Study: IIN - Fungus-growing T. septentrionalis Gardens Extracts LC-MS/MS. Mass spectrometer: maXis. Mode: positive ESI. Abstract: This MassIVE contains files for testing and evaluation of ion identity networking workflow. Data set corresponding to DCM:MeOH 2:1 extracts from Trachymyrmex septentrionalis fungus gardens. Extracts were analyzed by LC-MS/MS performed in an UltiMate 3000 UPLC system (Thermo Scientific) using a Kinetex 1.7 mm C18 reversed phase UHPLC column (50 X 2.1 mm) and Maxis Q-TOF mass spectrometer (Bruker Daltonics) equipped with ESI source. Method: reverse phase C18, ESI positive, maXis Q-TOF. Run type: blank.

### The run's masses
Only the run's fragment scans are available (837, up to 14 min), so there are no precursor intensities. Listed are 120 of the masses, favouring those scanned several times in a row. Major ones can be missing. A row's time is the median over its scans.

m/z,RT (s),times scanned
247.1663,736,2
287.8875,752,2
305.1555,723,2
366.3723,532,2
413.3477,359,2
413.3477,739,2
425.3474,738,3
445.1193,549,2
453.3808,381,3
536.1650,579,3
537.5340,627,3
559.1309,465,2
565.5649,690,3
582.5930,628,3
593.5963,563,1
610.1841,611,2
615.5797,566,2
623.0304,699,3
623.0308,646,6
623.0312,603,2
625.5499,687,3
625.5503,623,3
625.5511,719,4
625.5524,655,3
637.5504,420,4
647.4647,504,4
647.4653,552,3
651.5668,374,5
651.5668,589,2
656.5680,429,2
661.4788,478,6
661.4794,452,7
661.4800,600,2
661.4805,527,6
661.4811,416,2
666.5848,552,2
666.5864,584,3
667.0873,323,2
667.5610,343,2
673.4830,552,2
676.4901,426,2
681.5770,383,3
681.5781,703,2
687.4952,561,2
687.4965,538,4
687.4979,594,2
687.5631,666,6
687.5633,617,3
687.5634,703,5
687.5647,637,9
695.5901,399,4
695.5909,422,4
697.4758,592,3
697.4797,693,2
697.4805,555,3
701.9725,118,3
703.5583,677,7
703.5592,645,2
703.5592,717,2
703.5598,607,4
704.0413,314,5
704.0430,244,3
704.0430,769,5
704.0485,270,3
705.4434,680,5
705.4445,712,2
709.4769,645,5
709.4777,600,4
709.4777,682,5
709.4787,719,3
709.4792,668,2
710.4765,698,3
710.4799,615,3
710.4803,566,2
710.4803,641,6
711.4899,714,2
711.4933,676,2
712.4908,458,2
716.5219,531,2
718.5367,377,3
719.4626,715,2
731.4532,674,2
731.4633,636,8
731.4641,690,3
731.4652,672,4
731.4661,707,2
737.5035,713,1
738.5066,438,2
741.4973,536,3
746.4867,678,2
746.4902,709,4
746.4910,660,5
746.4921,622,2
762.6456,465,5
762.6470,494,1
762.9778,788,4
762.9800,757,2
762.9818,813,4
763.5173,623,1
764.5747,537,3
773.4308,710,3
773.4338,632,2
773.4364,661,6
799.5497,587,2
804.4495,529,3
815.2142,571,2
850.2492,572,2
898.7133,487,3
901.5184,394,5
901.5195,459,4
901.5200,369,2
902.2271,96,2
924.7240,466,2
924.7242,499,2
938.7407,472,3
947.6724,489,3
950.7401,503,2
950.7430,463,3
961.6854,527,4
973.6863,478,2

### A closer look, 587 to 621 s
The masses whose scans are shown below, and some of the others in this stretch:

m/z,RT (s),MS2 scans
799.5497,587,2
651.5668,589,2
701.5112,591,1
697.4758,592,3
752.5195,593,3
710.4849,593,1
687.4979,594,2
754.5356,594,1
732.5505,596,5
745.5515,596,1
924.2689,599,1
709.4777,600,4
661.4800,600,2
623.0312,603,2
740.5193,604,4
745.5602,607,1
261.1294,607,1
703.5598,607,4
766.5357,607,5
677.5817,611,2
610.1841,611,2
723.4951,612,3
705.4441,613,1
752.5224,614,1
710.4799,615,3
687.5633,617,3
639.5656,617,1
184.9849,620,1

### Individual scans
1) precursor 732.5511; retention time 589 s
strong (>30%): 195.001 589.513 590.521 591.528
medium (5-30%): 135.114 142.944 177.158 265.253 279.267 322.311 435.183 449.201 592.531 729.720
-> Ion formula probably C40H79NO8P+. (p = 0.81)

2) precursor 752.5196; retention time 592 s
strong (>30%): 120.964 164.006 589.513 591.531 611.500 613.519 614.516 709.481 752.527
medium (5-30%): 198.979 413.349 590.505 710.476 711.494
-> Losses from the precursor: C3H6 to 710.476, C2H8NO4P to 611.500. Ion formula probably C40H76NNaO8P+. (p = 0.74) Likely class: Glycerophospholipids.

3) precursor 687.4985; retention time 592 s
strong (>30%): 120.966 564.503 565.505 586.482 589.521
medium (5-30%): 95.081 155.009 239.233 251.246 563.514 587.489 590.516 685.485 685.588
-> Losses from the precursor: H3PO4 to 589.521. Tentatively the lipid PA 35:2 (C38H71O8P, [M+H]+).

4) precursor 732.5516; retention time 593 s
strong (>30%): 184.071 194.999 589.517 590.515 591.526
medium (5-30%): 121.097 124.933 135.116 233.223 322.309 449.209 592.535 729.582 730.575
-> Ion formula probably C40H79NO8P+. (p = 0.87) Likely class: Glycerophospholipids.

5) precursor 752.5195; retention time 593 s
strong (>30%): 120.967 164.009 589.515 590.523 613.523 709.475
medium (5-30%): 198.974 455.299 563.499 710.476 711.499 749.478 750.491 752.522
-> Losses from the precursor: C3H6 to 710.476. Ion formula probably C40H76NNaO8P+.

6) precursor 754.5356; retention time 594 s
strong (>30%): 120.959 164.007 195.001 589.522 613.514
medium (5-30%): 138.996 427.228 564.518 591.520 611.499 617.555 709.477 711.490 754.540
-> Losses from the precursor: C2H7N to 709.477, C2H8NO4P to 613.514. Ion formula probably C40H78NNaO8P+. (p = 0.57)

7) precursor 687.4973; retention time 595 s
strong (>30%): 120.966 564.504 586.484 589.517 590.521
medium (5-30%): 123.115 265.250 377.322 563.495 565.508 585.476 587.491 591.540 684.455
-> Losses from the precursor: H3PO4 to 589.517. Likely the lipid PA 35:2 (C38H71O8P, [M+H]+).

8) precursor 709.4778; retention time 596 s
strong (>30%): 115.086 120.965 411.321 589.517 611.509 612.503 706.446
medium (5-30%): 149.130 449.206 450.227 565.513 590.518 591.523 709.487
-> Ion formula probably C38H71NaO8P+. Much of the strong signal is not assigned to this ion.

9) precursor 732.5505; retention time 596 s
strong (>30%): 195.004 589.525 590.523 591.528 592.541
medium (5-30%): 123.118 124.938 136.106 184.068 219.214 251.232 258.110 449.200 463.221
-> Losses from the precursor: C2H8NO4P to 591.528. Ion formula probably C40H79NO8P+.

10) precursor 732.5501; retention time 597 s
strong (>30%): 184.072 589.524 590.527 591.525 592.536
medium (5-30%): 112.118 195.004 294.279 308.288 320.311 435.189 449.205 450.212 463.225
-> The ion is C40H79NO8P+. (p = 0.96)

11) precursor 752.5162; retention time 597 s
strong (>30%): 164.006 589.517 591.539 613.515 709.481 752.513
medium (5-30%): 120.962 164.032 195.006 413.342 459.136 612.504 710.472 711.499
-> Losses from the precursor: C3H6 to 710.472. Ion formula probably C40H76NNaO8P+.

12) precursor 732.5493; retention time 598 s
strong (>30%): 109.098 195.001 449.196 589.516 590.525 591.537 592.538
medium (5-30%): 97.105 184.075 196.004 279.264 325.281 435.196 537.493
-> Ion formula probably C40H79NO8P+. (p = 0.74)

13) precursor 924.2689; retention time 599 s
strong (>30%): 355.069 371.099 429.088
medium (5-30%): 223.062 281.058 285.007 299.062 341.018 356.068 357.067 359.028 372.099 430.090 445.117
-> Likely siloxane background ion. (p = 0.95)

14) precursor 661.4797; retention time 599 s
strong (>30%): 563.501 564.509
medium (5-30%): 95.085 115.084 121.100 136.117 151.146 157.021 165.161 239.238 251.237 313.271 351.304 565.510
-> Losses from the precursor: H3PO4 to 563.501. Likely the lipid PA 33:1 (C36H69O8P, [M+H]+). (p = 0.89)

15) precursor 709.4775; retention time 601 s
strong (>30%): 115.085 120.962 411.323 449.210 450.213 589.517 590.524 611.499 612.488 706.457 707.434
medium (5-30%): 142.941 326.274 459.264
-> Losses from the precursor: H3PO4 to 611.499. Ion formula probably C38H71NaO8P+.

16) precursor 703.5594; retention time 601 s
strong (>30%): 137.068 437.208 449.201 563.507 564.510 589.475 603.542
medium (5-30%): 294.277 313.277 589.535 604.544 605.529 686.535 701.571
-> Losses from the precursor: NH3 to 686.535. Ion formula probably C40H76N2NaO6+. This ion alone may not settle the call. (p = 0.69)

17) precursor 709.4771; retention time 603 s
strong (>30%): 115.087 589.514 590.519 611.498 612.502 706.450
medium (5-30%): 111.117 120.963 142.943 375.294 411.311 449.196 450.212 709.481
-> Losses from the precursor: H3PO4 to 611.498. Likely the lipid PA 35:2 (C38H71O8P, [M+Na]+).

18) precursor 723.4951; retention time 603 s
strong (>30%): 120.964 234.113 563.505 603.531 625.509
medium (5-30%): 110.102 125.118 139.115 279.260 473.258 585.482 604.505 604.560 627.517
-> Tentatively the lipid PA 36:2 (C39H73O8P, [M+Na]+).

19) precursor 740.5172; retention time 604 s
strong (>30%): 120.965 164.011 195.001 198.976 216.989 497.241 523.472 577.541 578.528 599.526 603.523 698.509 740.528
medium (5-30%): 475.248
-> Losses from the precursor: C2H2O to 698.509. Ion formula probably C41H75NO8P+. This scan alone may not settle the call. (p = 0.78)

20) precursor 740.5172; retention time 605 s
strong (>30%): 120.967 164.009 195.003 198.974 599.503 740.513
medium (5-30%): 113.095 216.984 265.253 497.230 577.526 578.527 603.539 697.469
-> Losses from the precursor: C2H8NO4P to 599.503. Ion formula probably C39H76NNaO8P+.

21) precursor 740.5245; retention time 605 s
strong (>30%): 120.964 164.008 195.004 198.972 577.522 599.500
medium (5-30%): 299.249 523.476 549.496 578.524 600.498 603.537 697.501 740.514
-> PE 36:4, C41H74NO8P, [M+H]+; phosphatidylethanolamine by its class-specific fragments.

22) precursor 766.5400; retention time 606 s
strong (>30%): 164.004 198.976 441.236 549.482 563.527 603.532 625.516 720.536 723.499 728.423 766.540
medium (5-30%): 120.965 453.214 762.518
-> Losses from the precursor: CH2O2 to 720.536. Ion formula probably C43H77NO8P+.

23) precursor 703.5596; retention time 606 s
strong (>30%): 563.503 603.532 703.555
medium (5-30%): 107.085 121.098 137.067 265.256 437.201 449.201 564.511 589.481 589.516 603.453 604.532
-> Ranked ion formulas (unconfirmed): C42H75N2O6+ 0.12. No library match.

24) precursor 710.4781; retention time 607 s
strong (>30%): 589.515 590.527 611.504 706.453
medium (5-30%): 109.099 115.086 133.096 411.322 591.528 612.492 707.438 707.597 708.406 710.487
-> Tentatively the lipid PA 35:2 (C38H71O8P, [M+Na]+). The selected precursor is its M+1 isotope peak. (p = 0.65)

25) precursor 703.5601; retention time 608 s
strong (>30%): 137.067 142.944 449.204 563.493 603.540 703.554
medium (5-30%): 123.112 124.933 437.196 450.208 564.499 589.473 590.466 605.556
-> Formula: undetermined. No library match.

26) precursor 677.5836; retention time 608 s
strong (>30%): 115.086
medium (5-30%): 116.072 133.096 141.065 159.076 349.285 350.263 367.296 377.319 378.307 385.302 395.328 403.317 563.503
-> Small ions: 116.072 C5H10NO2+, 115.086 C5H11N2O+. Formula: undetermined. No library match.

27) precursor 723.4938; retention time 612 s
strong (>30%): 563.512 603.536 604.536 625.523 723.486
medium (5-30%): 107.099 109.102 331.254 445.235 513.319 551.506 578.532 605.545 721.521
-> Tentatively the lipid PA 36:2 (C39H73O8P, [M+Na]+). (p = 0.57)

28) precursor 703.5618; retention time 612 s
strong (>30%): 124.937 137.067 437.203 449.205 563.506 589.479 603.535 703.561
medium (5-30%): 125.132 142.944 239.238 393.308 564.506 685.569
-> Small ions: 125.132 C9H17+. Formula: undetermined. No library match.

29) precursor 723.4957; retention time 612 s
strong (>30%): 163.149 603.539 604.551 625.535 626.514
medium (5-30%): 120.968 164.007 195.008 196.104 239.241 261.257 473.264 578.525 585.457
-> Ion formula probably C41H72O8P+. This ion alone may not settle the call.

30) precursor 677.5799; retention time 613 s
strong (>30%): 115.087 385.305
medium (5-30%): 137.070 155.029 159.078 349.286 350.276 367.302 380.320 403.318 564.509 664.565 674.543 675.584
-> Small ions: 115.087 C5H11N2O+. Formula: undetermined. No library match.

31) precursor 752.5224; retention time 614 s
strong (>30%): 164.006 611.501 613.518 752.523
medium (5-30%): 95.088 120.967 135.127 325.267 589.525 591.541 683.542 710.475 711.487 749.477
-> Losses from the precursor: C3H6 to 710.475, C2H8NO4P to 611.501. Formula: undetermined. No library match.

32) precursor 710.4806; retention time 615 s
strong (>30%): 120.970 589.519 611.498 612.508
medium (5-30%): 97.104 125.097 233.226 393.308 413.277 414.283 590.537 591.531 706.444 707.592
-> Losses from the precursor: H3PO4 to 612.508. Small ions: 125.097 C8H13O+. Formula: undetermined. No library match.

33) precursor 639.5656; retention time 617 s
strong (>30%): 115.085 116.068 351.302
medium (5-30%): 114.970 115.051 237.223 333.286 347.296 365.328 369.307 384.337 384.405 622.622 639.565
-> Ion C38H75N2O5+, likely [M+H]+ of C38H74N2O5; structure open. (p = 0.77). Likely class: Carboxylic acids and derivatives.
Possible structures for C38H74N2O5 [M+H]+ (probability): CCCCCCCCCCCCCCCCC(=O)OC(CCCCCCCC)CCCCCCC(=O)NC(CCCN)C(=O)O 20%; CCCCCCCCCCCCCCCC(=O)OC(CCCCCCCCCCCCCC)CC(=O)NC(CCCN)C(=O)O 8%; not listed 72%

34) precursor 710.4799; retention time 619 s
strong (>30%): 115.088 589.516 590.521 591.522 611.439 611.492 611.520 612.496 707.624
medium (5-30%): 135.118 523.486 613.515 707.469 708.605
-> Formula: undetermined. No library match.

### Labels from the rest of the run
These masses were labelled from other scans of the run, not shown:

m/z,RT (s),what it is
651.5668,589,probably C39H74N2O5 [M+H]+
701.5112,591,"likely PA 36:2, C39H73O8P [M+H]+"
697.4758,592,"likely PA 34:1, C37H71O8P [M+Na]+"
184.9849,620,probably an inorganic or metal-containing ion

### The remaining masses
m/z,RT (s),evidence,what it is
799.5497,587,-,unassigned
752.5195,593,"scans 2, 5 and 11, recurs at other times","tentatively C40H76NNaO8P+ (perhaps background, or a peak's tail)"
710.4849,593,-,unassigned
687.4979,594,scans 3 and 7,"likely PA 35:2, C38H71O8P [M+H]+"
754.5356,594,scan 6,tentatively C40H78NNaO8P+
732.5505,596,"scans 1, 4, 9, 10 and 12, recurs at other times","tentatively C40H79NO8P+ (perhaps background, or a peak's tail)"
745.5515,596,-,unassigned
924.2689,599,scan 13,probably a siloxane background ion
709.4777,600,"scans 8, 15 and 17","likely PA 35:2, C38H71O8P [M+Na]+"
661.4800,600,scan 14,"likely PA 33:1, C36H69O8P [M+H]+"
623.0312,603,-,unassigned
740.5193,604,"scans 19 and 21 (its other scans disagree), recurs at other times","PE 36:4, C41H74NO8P [M+H]+ (perhaps background, or a peak's tail)"
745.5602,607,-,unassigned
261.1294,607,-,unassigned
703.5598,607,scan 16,tentatively C40H76N2NaO6+
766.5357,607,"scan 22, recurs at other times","tentatively C43H77NO8P+ (perhaps background, or a peak's tail)"
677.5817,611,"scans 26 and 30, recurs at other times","unassigned (perhaps background, or a peak's tail)"
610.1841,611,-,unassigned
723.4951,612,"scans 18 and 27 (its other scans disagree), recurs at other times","tentatively PA 36:2, C39H73O8P [M+Na]+ (perhaps background, or a peak's tail)"
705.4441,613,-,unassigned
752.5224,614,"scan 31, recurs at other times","unassigned (perhaps background, or a peak's tail)"
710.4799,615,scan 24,perhaps an isotope peak of C38H71NaO8P+
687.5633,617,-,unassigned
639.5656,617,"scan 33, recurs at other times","probably C38H74N2O5 [M+H]+ (perhaps background, or a peak's tail)"